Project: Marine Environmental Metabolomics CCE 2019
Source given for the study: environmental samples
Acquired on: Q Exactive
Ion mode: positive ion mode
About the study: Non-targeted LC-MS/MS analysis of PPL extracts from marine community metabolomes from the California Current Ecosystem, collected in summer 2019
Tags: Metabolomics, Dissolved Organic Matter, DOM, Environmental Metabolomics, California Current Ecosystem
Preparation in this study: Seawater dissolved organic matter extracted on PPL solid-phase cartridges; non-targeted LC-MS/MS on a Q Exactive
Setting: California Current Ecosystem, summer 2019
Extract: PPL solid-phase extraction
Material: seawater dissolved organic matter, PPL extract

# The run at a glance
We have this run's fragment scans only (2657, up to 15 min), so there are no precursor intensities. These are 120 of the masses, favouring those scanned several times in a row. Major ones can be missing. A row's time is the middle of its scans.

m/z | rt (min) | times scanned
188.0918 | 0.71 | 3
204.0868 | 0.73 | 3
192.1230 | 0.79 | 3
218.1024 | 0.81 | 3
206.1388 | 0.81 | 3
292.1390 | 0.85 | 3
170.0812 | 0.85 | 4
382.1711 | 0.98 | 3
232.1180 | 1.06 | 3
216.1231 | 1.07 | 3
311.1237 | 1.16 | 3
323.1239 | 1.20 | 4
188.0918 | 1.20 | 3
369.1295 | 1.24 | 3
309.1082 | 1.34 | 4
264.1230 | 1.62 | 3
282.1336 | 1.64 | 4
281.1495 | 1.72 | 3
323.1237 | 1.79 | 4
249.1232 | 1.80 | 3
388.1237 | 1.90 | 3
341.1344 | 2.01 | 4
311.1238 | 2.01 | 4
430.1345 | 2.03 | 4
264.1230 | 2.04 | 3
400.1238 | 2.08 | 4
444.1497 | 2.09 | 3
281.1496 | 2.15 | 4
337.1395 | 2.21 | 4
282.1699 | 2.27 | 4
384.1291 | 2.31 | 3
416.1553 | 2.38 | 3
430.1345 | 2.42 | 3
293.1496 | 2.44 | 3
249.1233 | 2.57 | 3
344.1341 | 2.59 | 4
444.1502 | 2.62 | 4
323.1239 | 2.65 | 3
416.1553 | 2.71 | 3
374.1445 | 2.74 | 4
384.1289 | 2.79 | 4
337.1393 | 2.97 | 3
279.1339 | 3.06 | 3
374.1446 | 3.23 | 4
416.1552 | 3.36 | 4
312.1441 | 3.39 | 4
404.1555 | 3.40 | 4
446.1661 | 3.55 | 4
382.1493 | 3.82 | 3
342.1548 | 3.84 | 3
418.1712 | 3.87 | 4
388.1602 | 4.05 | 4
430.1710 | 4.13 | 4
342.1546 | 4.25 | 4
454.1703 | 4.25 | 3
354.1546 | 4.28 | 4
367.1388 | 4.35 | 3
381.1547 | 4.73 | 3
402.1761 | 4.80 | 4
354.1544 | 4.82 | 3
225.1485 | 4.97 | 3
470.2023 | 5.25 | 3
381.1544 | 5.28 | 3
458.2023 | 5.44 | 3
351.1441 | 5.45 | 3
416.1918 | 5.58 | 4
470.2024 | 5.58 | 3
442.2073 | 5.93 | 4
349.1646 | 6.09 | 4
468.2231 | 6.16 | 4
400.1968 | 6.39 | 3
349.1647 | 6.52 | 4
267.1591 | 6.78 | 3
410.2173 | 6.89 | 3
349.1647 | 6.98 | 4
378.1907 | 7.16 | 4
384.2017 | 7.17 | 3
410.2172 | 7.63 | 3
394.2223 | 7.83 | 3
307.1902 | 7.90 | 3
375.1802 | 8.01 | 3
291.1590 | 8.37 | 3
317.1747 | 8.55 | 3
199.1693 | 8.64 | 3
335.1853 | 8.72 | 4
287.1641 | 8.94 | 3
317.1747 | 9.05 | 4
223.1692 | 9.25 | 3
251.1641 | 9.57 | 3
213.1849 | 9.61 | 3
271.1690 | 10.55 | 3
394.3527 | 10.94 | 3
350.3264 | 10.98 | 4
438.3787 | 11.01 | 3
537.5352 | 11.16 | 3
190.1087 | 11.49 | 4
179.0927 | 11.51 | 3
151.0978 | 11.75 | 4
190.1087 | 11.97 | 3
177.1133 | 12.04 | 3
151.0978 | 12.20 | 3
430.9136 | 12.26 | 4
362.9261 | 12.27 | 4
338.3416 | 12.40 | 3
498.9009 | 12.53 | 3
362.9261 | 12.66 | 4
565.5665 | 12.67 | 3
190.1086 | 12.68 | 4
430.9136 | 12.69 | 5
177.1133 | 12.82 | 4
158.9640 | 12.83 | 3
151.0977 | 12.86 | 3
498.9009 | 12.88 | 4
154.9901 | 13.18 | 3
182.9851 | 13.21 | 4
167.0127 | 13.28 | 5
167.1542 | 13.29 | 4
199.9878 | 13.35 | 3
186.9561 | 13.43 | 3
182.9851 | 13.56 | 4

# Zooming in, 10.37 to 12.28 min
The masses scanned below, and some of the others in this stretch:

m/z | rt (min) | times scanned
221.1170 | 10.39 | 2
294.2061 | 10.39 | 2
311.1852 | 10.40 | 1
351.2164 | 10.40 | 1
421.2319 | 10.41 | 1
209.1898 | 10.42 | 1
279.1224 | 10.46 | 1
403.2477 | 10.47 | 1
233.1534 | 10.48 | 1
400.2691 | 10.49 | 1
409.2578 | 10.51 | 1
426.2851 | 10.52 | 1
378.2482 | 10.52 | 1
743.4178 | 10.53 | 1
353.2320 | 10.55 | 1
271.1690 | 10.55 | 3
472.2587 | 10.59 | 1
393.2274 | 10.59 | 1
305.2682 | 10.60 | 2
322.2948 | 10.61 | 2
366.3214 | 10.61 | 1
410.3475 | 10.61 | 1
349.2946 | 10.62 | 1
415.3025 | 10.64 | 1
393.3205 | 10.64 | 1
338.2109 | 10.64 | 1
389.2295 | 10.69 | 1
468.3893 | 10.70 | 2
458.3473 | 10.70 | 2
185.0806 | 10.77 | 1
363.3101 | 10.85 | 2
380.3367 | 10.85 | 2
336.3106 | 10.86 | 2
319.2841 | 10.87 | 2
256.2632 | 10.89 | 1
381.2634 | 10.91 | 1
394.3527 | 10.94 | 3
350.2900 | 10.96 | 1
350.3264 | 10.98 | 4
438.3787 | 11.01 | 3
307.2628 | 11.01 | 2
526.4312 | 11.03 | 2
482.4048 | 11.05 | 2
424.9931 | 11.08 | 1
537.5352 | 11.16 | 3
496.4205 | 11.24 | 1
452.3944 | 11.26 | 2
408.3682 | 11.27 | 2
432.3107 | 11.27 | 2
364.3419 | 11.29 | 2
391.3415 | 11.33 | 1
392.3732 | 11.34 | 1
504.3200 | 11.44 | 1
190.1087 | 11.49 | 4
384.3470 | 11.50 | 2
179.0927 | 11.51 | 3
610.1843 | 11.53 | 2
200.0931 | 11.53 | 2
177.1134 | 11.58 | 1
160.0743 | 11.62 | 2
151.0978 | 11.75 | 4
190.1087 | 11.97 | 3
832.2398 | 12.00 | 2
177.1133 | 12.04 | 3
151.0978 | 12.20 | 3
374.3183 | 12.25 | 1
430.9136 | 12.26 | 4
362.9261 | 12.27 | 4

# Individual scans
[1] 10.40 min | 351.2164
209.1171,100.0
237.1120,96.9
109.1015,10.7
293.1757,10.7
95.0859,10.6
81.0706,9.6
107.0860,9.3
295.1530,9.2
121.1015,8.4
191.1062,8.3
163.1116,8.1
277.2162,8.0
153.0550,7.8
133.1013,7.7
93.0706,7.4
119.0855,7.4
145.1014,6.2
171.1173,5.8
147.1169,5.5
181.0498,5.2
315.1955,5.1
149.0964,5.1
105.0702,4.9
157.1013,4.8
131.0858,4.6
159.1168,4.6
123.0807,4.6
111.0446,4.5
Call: Ion C20H31O5+, likely [M+H]+ of C20H30O5; structure open. Confidence 0.74.
Peaks: 81.0706: C6H9+; 93.0706: C7H9+; 95.0859: C7H11+; 105.0702: C8H9+; 107.0860: C8H11+; 109.1015: C8H13+; 111.0446: C6H7O2+; 119.0855: C9H11+; 121.1015: C9H13+; 123.0807: C8H11O+; 131.0858: C10H11+; 147.1169: C11H15+; 149.0964: C10H13O+; 153.0550: C8H9O3+; 157.1013: C12H13+; 159.1168: C12H15+; 163.1116: C11H15O+; 171.1173: C13H15+; 181.0498: C9H9O4+; 209.1171: C12H17O3+; 237.1120: C13H17O4+; 277.2162: C18H29O2+ (C2H2O3 lost); 293.1757: C17H25O4+ (C3H6O lost); 315.1955: C20H27O3+ (2 H2O lost)

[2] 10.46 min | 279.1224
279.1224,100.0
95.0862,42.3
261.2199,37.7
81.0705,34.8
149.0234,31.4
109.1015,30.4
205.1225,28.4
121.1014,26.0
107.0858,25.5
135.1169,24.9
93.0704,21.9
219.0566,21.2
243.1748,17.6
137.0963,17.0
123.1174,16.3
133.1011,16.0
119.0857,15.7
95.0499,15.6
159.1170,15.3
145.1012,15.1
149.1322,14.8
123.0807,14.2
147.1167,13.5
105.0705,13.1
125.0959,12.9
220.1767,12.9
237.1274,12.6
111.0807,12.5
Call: Composition C15H19O5+; not identified further. Confidence 0.94.
Peaks: 81.0705: C6H9+; 93.0704: C7H9+; 95.0499: C6H7O+; 95.0862: C7H11+; 105.0705: C8H9+; 107.0858: C8H11+; 109.1015: C8H13+; 111.0807: C7H11O+; 119.0857: C9H11+; 121.1014: C9H13+; 123.0807: C8H11O+; 123.1174: C9H15+; 125.0959: C8H13O+; 135.1169: C10H15+; 137.0963: C9H13O+; 147.1167: C11H15+; 149.0234: C8H5O3+; 149.1322: C11H17+; 159.1170: C12H15+; 205.1225: C13H17O2+ (C2H2O3 lost); 279.1224: precursor

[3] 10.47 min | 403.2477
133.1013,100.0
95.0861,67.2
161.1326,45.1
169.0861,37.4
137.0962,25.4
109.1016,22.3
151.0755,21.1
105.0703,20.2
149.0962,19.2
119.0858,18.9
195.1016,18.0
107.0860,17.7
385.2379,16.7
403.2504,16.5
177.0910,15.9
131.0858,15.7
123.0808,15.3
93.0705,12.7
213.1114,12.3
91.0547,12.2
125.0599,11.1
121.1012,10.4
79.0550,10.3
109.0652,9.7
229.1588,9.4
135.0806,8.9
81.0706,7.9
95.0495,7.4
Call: Composition C24H35O5+; not identified further. Confidence 1.00.
Peaks: 79.0550: C6H7+; 81.0706: C6H9+; 91.0547: C7H7+; 93.0705: C7H9+; 95.0495: C6H7O+; 95.0861: C7H11+; 105.0703: C8H9+; 107.0860: C8H11+; 109.0652: C7H9O+; 109.1016: C8H13+; 119.0858: C9H11+; 121.1012: C9H13+; 123.0808: C8H11O+; 125.0599: C7H9O2+; 131.0858: C10H11+; 135.0806: C9H11O+; 137.0962: C9H13O+; 149.0962: C10H13O+; 151.0755: C9H11O2+; 161.1326: C12H17+; 169.0861: C9H13O3+; 177.0910: C11H13O2+; 195.1016: C11H15O3+; 229.1588: C16H21O+; 385.2379: C24H33O4+ (H2O lost); 403.2504: precursor

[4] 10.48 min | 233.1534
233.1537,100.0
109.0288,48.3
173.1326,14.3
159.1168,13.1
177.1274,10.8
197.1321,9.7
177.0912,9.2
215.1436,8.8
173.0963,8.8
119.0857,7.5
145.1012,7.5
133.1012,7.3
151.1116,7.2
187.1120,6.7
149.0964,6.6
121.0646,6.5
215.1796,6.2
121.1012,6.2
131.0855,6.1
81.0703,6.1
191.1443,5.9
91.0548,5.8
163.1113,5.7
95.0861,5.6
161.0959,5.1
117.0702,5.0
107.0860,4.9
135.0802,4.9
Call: Composition C15H21O2+; not identified further. Confidence 1.00.
Peaks: 81.0703: C6H9+; 91.0548: C7H7+; 95.0861: C7H11+; 107.0860: C8H11+; 109.0288: C6H5O2+; 117.0702: C9H9+; 119.0857: C9H11+; 121.0646: C8H9O+; 121.1012: C9H13+; 131.0855: C10H11+; 135.0802: C9H11O+ (C6H10O lost); 149.0964: C10H13O+ (C5H8O lost); 151.1116: C10H15O+ (C5H6O lost); 159.1168: C12H15+ (C3H6O2 lost); 161.0959: C11H13O+ (C4H8O lost); 163.1113: C11H15O+ (C4H6O lost); 173.0963: C12H13O+ (C3H8O lost); 173.1326: C13H17+ (C2H4O2 lost); 177.0912: C11H13O2+ (C4H8 lost); 177.1274: C12H17O+ (C3H4O lost); 187.1120: C13H15O+ (C2H6O lost); 191.1443: C13H19O+ (C2H2O lost); 197.1321: C15H17+ (2 H2O lost); 215.1436: C15H19O+ (H2O lost); 233.1537: precursor

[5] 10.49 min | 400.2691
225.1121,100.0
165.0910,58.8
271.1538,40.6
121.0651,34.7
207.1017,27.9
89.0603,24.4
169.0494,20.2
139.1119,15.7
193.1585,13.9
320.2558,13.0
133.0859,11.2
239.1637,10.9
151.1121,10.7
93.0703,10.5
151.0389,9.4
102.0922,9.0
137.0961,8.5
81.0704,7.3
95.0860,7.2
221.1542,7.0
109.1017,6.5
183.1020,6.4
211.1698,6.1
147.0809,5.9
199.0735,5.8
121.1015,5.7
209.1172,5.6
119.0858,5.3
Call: Ion C21H38NO6+, likely [M+NH4]+ of C21H34O6; structure open. Confidence 0.83.
Peaks: 81.0704: C6H9+; 93.0703: C7H9+; 95.0860: C7H11+; 109.1017: C8H13+; 119.0858: C9H11+; 121.0651: C8H9O+; 121.1015: C9H13+; 137.0961: C9H13O+; 139.1119: C9H15O+; 147.0809: C10H11O+; 151.0389: C8H7O3+; 151.1121: C10H15O+; 165.0910: C10H13O2+; 169.0494: C8H9O4+; 183.1020: C10H15O3+; 193.1585: C13H21O+; 207.1017: C12H15O3+; 209.1172: C12H17O3+; 211.1698: C13H23O2+; 221.1542: C14H21O2+; 225.1121: C12H17O4+

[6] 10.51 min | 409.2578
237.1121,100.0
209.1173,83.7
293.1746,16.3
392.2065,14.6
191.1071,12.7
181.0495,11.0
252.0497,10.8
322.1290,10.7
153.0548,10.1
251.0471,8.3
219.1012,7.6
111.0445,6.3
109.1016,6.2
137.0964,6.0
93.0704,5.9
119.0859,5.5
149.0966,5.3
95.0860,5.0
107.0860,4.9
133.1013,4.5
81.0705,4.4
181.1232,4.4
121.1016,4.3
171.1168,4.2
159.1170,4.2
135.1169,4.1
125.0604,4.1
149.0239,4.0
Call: Ion C23H37O6+, likely [M+H]+ of C23H36O6; structure open. Confidence 0.86.
Peaks: 81.0705: C6H9+; 93.0704: C7H9+; 95.0860: C7H11+; 107.0860: C8H11+; 109.1016: C8H13+; 111.0445: C6H7O2+; 119.0859: C9H11+; 121.1016: C9H13+; 125.0604: C7H9O2+; 135.1169: C10H15+; 137.0964: C9H13O+; 149.0239: C8H5O3+; 149.0966: C10H13O+; 153.0548: C8H9O3+; 159.1170: C12H15+; 171.1168: C13H15+; 181.0495: C9H9O4+; 181.1232: C11H17O2+; 191.1071: C12H15O2+; 209.1173: C12H17O3+; 237.1121: C13H17O4+; 293.1746: C17H25O4+

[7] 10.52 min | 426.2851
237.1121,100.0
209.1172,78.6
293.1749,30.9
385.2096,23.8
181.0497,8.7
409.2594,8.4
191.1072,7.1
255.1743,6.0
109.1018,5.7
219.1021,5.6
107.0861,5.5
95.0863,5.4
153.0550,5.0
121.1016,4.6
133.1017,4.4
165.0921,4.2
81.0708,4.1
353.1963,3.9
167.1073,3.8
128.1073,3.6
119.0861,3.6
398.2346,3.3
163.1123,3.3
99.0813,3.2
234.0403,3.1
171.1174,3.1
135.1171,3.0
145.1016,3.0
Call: Comes out with scan 6, and together they fit one molecule, C23H36O6, as [M+H]+ there and [M+NH4]+ here. The ion is then C23H40NO6+.
Peaks: 81.0708: C6H9+; 95.0863: C7H11+; 107.0861: C8H11+; 109.1018: C8H13+; 121.1016: C9H13+; 153.0550: C8H9O3+; 165.0921: C10H13O2+; 181.0497: C9H9O4+; 191.1072: C12H15O2+; 209.1172: C12H17O3+; 219.1021: C13H15O3+; 237.1121: C13H17O4+; 293.1749: C17H25O4+; 409.2594: C23H37O6+ (NH3 lost)

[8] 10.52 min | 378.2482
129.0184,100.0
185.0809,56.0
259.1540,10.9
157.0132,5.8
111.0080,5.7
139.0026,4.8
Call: [M+NH4]+ of Tributyl citrate (C18H32O7); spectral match. CCCCOC(=O)CC(O)(CC(=O)OCCCC)C(=O)OCCCC. Belongs to Carboxylic acids and derivatives.
Peaks: 111.0080: C5H3O3+; 129.0184: C5H5O4+; 157.0132: C6H5O5+; 185.0809: C9H13O4+; 259.1540: C13H23O5+

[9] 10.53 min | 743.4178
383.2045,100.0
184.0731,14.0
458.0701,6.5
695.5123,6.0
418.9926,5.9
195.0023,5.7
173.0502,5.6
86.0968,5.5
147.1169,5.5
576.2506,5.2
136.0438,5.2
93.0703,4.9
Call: Comes out with scan 8, and the two masses fit one molecule, C18H32O7, as [M+NH4]+ there and [2M+Na]+ here. The ion is then C36H64NaO14+.
Peaks: 93.0703: C7H9+; 147.1169: C11H15+; 383.2045: C18H32NaO7+

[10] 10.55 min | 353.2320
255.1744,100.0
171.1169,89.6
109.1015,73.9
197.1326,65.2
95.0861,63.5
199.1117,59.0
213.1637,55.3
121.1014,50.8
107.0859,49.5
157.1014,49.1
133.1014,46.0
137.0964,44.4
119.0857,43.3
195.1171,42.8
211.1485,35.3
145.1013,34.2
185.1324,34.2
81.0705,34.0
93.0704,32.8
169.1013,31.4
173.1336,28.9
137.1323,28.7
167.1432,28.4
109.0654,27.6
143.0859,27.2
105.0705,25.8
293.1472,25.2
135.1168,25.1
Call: Ion C20H33O5+, likely [M+H]+ of C20H32O5; structure open. Confidence 0.91.
Peaks: 81.0705: C6H9+; 93.0704: C7H9+; 95.0861: C7H11+; 105.0705: C8H9+; 107.0859: C8H11+; 109.0654: C7H9O+; 109.1015: C8H13+; 119.0857: C9H11+; 121.1014: C9H13+; 135.1168: C10H15+; 137.0964: C9H13O+; 137.1323: C10H17+; 143.0859: C11H11+; 157.1014: C12H13+; 167.1432: C11H19O+; 169.1013: C13H13+; 171.1169: C13H15+; 173.1336: C13H17+; 185.1324: C14H17+; 255.1744: C18H23O+

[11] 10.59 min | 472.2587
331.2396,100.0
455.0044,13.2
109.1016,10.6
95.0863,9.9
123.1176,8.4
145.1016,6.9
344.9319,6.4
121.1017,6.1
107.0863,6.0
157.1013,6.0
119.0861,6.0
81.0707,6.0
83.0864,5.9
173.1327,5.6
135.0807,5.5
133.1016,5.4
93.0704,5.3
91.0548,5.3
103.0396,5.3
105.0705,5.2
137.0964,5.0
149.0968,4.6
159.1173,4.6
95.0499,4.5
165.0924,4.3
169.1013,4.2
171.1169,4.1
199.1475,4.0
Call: Mass differences fit C2H8NO4P to 331.2396. Small ions: 173.1327 C13H17+, 157.1013 C12H13+, 137.0964 C9H13O+, 135.0807 C9H11O+, 123.1176 C9H15+, 121.1017 C9H13+, 119.0861 C9H11+, 109.1016 C8H13+, 107.0863 C8H11+, 105.0705 C8H9+, 103.0396 C4H7O3+, 95.0863 C7H11+, 93.0704 C7H9+, 91.0548 C7H7+, 81.0707 C6H9+. Ranked ion formulas (unconfirmed): C20H44NO7P2+, score 0.35.

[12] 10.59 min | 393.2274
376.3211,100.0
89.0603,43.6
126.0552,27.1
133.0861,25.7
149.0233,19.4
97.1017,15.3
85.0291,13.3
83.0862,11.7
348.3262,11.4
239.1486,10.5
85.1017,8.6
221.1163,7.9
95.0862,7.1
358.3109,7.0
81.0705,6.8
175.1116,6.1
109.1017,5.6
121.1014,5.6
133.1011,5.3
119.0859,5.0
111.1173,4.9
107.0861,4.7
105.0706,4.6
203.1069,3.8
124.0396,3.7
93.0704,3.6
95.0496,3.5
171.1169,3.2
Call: Ion C22H33O6+, likely [M+H]+ of C22H32O6; structure open.

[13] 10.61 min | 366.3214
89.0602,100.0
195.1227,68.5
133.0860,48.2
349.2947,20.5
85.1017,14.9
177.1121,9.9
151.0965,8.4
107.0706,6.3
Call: Ion C19H44NO5+, likely [M+NH4]+ of C19H40O5; structure open. Confidence 0.99. Class: Organooxygen compounds.
Chance of each structure for C19H40O5 [M+NH4]+: 2-[2-[2-(2-undecoxyethoxy)ethoxy]ethoxy]ethanol, CCCCCCCCCCCOCCOCCOCCOCCO (0.49); none of these (0.51)
Peaks: 85.1017: C6H13+; 107.0706: C4H11O3+; 151.0965: C6H15O4+; 195.1227: C8H19O5+; 349.2947: C19H41O5+ (NH3 lost)

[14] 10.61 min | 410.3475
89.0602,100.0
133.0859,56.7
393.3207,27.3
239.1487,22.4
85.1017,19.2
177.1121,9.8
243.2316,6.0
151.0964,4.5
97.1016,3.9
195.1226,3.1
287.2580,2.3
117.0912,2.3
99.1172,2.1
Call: Tentatively 2-[2-[2-[2-(2-undecoxyethoxy)ethoxy]ethoxy]ethoxy]ethanol, CCCCCCCCCCCOCCOCCOCCOCCOCCO or a related isomer (C21H44O6, [M+NH4]+). Confidence 0.66. Class: Organooxygen compounds.
Peaks: 85.1017: C6H13+; 151.0964: C6H15O4+; 239.1487: C10H23O6+

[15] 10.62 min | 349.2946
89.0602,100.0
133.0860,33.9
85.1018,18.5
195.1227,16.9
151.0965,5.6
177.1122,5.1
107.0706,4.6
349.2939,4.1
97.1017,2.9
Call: Comes out with scan 13, and together they fit one molecule, C19H40O5, as [M+NH4]+ there and [M+H]+ here. The ion is then C19H41O5+.
Peaks: 85.1018: C6H13+; 107.0706: C4H11O3+; 151.0965: C6H15O4+; 195.1227: C8H19O5+; 349.2939: precursor

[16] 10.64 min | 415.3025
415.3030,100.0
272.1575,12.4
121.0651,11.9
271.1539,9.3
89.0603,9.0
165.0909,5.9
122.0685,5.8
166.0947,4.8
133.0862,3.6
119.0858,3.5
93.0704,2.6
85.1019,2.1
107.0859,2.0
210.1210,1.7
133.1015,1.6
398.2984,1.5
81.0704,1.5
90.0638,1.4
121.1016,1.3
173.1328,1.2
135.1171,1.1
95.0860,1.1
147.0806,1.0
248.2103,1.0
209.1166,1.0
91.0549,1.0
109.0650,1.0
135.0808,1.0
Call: Elutes with scan 14, and together they fit one molecule, C21H44O6, as [M+NH4]+ there and [M+Na]+ here. So this ion is probably C21H44NaO6+.
Peaks: 81.0704: C6H9+; 85.1019: C6H13+; 91.0549: C7H7+; 93.0704: C7H9+; 95.0860: C7H11+; 107.0859: C8H11+; 109.0650: C7H9O+; 119.0858: C9H11+; 121.0651: C8H9O+; 121.1016: C9H13+; 135.0808: C9H11O+; 135.1171: C10H15+; 147.0806: C10H11O+; 165.0909: C10H13O2+; 173.1328: C13H17+; 415.3030: precursor

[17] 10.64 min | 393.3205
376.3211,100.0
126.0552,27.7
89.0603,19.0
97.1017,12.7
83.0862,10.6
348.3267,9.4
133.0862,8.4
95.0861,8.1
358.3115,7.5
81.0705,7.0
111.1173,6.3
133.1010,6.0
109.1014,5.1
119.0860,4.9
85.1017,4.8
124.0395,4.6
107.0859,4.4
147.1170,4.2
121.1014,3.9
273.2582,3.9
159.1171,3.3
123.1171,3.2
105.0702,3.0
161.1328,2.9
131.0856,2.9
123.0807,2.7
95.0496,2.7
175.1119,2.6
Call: Elutes with scan 14, and the two masses fit one molecule, C21H44O6, as [M+NH4]+ there and [M+H]+ here. So this ion is probably C21H45O6+.

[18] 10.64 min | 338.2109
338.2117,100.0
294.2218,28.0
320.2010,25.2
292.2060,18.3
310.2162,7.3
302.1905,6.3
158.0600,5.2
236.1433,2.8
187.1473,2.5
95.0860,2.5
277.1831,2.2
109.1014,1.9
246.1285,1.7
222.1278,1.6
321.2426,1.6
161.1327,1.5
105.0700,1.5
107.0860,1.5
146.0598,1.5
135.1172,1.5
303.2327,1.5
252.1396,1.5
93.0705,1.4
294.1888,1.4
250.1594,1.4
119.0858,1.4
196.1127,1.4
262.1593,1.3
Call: Composition C22H28NO2+; not identified further. Confidence 1.00.
Peaks: 93.0705: C7H9+; 95.0860: C7H11+; 105.0700: C8H9+; 107.0860: C8H11+; 109.1014: C8H13+; 119.0858: C9H11+; 135.1172: C10H15+; 146.0598: C9H8NO+; 158.0600: C10H8NO+; 161.1327: C12H17+; 196.1127: C14H14N+; 222.1278: C16H16N+; 236.1433: C17H18N+; 250.1594: C18H20N+ (C4H8O2 lost); 252.1396: C17H18NO+ (C5H10O lost); 262.1593: C19H20N+ (C3H8O2 lost); 292.2060: C21H26N+ (CH2O2 lost); 294.2218: C21H28N+ (CO2 lost); 302.1905: C22H24N+ (2 H2O lost); 320.2010: C22H26NO+ (H2O lost); 338.2117: precursor

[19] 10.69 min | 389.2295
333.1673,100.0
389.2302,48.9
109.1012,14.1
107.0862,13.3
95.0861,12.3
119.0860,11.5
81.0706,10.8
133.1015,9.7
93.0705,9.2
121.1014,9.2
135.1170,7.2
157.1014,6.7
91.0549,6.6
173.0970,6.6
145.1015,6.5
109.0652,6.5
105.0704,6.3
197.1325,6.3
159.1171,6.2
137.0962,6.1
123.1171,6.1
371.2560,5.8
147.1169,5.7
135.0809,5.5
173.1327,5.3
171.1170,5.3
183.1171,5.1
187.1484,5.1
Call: Ion C21H34NaO5+, likely [M+Na]+ of C21H34O5; structure open. Confidence 0.78.
Peaks: 81.0706: C6H9+; 91.0549: C7H7+; 93.0705: C7H9+; 95.0861: C7H11+; 105.0704: C8H9+; 107.0862: C8H11+; 109.0652: C7H9O+; 109.1012: C8H13+; 119.0860: C9H11+; 121.1014: C9H13+; 123.1171: C9H15+; 135.0809: C9H11O+; 135.1170: C10H15+; 137.0962: C9H13O+; 147.1169: C11H15+; 157.1014: C12H13+; 159.1171: C12H15+; 171.1170: C13H15+; 173.0970: C12H13O+; 173.1327: C13H17+; 183.1171: C14H15+; 187.1484: C14H19+; 197.1325: C15H17+; 333.1673: C17H26NaO5+ (C4H8 lost); 389.2302: precursor

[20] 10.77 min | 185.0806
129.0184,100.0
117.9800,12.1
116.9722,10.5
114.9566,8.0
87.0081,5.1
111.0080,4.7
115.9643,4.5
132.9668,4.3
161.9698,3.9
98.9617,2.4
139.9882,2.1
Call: Ion formula probably C9H13O4+. This spectrum alone may not be enough to confirm it. Confidence 0.70.
Peaks: 87.0081: C3H3O3+ (C6H10O lost); 111.0080: C5H3O3+ (C4H10O lost); 129.0184: C5H5O4+ (C4H8 lost)

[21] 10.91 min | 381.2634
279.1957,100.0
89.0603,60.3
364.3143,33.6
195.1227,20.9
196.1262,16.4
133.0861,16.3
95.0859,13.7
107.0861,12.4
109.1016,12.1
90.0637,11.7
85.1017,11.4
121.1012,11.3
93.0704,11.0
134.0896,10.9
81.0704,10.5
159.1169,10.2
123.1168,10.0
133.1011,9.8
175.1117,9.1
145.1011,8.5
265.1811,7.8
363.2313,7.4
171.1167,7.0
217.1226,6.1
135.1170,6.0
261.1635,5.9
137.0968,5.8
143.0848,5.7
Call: Ion C22H37O5+, likely [M+H]+ of C22H36O5; structure open. Confidence 0.82.
Peaks: 81.0704: C6H9+; 85.1017: C6H13+; 93.0704: C7H9+; 95.0859: C7H11+; 107.0861: C8H11+; 109.1016: C8H13+; 121.1012: C9H13+; 123.1168: C9H15+; 135.1170: C10H15+; 137.0968: C9H13O+; 159.1169: C12H15+; 171.1167: C13H15+; 175.1117: C12H15O+; 195.1227: C8H19O5+; 196.1262: C15H16+•; 265.1811: C16H25O3+; 279.1957: C17H27O3+

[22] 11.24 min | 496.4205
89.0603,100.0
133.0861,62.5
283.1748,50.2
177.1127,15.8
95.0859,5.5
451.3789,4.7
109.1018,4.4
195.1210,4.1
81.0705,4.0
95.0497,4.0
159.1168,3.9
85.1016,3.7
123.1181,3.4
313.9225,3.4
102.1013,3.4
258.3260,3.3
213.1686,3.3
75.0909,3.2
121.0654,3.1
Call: Ion C26H58NO7+, likely [M+NH4]+ of C26H54O7; structure open. Confidence 0.90. Class: Organooxygen compounds.
Peaks: 95.0859: C7H11+; 109.1018: C8H13+

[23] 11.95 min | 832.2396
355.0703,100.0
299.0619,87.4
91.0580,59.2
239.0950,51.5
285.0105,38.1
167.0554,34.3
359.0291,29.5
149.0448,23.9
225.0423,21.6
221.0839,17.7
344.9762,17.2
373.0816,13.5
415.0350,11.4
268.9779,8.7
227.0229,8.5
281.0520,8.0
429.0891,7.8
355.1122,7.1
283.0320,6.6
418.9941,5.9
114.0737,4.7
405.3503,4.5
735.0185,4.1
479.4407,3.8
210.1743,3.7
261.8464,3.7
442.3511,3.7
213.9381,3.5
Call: Reads as siloxane background ion. Confidence 0.95.

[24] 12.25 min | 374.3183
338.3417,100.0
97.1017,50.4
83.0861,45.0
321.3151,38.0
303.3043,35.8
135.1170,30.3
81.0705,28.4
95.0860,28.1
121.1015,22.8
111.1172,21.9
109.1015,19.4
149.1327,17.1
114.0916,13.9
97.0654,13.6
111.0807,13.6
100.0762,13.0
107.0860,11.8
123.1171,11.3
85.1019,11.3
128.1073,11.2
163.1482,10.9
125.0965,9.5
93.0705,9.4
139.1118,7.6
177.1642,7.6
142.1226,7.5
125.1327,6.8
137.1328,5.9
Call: Mass differences fit HCl to 338.3417. Small ions: 163.1482 C12H19+, 149.1327 C11H17+, 139.1118 C9H15O+, 137.1328 C10H17+, 135.1170 C10H15+, 128.1073 C7H14NO+, 125.1327 C9H17+, 125.0965 C8H13O+, 123.1171 C9H15+, 121.1015 C9H13+, 114.0916 C6H12NO+, 111.1172 C8H15+, 111.0807 C7H11O+, 109.1015 C8H13+, 107.0860 C8H11+, 100.0762 C5H10NO+, 97.1017 C7H13+, 97.0654 C6H9O+, 95.0860 C7H11+, 93.0705 C7H9+, 85.1019 C6H13+, 83.0861 C6H11+, 81.0705 C6H9+.

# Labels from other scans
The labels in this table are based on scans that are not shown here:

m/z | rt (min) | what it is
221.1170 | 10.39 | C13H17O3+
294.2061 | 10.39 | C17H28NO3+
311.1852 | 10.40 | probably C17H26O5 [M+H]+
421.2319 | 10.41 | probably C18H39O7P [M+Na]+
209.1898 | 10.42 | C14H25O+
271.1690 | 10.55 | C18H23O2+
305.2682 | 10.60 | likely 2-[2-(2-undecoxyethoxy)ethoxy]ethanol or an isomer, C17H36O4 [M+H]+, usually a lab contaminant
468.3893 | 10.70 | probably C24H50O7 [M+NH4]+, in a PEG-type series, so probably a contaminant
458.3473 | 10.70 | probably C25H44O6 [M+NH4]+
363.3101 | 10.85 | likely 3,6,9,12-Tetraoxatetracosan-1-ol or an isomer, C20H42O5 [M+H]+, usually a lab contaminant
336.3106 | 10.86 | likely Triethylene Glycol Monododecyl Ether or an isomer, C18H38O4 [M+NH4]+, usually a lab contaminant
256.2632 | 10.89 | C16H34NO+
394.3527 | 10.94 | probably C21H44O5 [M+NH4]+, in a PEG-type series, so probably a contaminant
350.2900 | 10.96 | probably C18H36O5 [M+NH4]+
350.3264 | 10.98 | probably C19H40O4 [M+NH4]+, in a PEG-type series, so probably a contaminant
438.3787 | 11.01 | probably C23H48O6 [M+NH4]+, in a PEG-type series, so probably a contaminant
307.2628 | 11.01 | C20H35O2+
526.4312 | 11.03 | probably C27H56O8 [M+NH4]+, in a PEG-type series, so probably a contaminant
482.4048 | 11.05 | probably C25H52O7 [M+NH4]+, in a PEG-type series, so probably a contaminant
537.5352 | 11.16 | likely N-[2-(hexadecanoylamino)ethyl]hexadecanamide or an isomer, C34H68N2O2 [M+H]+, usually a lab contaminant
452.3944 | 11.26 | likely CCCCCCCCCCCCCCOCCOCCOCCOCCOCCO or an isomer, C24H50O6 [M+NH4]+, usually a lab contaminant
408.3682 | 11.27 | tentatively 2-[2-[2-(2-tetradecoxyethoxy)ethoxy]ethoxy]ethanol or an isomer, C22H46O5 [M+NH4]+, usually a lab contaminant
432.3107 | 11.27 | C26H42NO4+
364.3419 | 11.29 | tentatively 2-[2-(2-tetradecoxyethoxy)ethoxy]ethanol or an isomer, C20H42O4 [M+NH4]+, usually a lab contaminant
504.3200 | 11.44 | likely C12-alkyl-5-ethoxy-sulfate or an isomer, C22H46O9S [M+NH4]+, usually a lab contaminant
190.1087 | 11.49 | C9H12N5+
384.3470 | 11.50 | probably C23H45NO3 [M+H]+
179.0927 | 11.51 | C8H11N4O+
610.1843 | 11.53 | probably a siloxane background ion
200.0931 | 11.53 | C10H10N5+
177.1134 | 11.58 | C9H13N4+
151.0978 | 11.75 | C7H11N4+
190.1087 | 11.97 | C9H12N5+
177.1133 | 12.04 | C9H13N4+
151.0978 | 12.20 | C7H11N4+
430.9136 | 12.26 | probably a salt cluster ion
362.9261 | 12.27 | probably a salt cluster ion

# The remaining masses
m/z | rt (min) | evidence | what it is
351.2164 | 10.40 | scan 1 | probably C20H30O5 [M+H]+
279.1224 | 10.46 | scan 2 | C15H19O5+
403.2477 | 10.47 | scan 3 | C24H35O5+
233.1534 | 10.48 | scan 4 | C15H21O2+
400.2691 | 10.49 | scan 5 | probably C21H34O6 [M+NH4]+
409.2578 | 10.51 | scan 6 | probably C23H36O6 [M+H]+
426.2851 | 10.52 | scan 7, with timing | probably [M+NH4]+ of the molecule that gives 409.2578 (C23H36O6)
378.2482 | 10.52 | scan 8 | putatively Tributyl citrate, C18H32O7 [M+NH4]+, usually a lab contaminant
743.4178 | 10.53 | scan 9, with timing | probably [2M+Na]+ of the molecule that gives 378.2482 (putatively Tributyl citrate), usually a lab contaminant
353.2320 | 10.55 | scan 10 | probably C20H32O5 [M+H]+
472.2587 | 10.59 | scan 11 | unlabelled
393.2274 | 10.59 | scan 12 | probably C22H32O6 [M+H]+
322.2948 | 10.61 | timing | probably [M+NH4]+ of the molecule that gives 305.2682 (likely 2-[2-(2-undecoxyethoxy)ethoxy]ethanol or an isomer), usually a lab contaminant
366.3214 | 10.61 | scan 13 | probably C19H40O5 [M+NH4]+
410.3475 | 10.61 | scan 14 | tentatively 2-[2-[2-[2-(2-undecoxyethoxy)ethoxy]ethoxy]ethoxy]ethanol or an isomer, C21H44O6 [M+NH4]+, usually a lab contaminant
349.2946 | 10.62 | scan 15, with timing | probably [M+H]+ of the molecule that gives 366.3214 (C19H40O5)
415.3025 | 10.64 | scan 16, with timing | probably [M+Na]+ of the molecule that gives 410.3475 (C21H44O6), usually a lab contaminant
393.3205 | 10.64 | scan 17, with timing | probably [M+H]+ of the molecule that gives 410.3475 (C21H44O6), usually a lab contaminant
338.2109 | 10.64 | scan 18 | C22H28NO2+
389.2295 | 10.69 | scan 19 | probably C21H34O5 [M+Na]+
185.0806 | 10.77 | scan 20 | tentatively C9H13O4+
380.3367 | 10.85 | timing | probably [M+NH4]+ of the molecule that gives 363.3101 (likely 3,6,9,12-Tetraoxatetracosan-1-ol or an isomer), usually a lab contaminant
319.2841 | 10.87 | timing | probably [M+H]+ of the molecule that gives 336.3106 (likely Triethylene Glycol Monododecyl Ether or an isomer), usually a lab contaminant
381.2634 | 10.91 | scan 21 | probably C22H36O5 [M+H]+
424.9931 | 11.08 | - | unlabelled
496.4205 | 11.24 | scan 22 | probably C26H54O7 [M+NH4]+
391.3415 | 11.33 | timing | probably [M+H]+ of the molecule that gives 408.3682 (C22H46O5), usually a lab contaminant
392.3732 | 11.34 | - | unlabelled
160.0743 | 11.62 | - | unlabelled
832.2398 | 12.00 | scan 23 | probably a siloxane background ion
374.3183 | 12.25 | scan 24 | unlabelled

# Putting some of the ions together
- At 10.51 min, 2 masses probably come from one molecule, C23H36O6: 409.2578 [M+H]+ and 426.2851 [M+NH4]+.
- At 10.52 min, 2 masses probably come from one molecule, putatively Tributyl citrate (C18H32O7), usually a lab contaminant: 378.2482 [M+NH4]+ and 743.4178 [2M+Na]+.
- At 10.60 min, 2 masses probably come from one molecule, likely 2-[2-(2-undecoxyethoxy)ethoxy]ethanol or an isomer (C17H36O4), usually a lab contaminant: 305.2682 [M+H]+ and 322.2948 [M+NH4]+.
- At 10.61 min, 2 masses probably come from one molecule, C19H40O5: 366.3214 [M+NH4]+ and 349.2946 [M+H]+.
- At 10.61 min, 3 masses probably come from one molecule, tentatively 2-[2-[2-[2-(2-undecoxyethoxy)ethoxy]ethoxy]ethoxy]ethanol or an isomer (C21H44O6), usually a lab contaminant: 410.3475 [M+NH4]+, 393.3205 [M+H]+ and 415.3025 [M+Na]+.
- At 10.85 min, 2 masses probably come from one molecule, likely 3,6,9,12-Tetraoxatetracosan-1-ol or an isomer (C20H42O5), usually a lab contaminant: 363.3101 [M+H]+ and 380.3367 [M+NH4]+.
- At 10.86 min, 2 masses probably come from one molecule, likely Triethylene Glycol Monododecyl Ether or an isomer (C18H38O4), usually a lab contaminant: 336.3106 [M+NH4]+ and 319.2841 [M+H]+.
- At 11.27 min, 2 masses probably come from one molecule, tentatively 2-[2-[2-(2-tetradecoxyethoxy)ethoxy]ethoxy]ethanol or an isomer (C22H46O5), usually a lab contaminant: 408.3682 [M+NH4]+ and 391.3415 [M+H]+.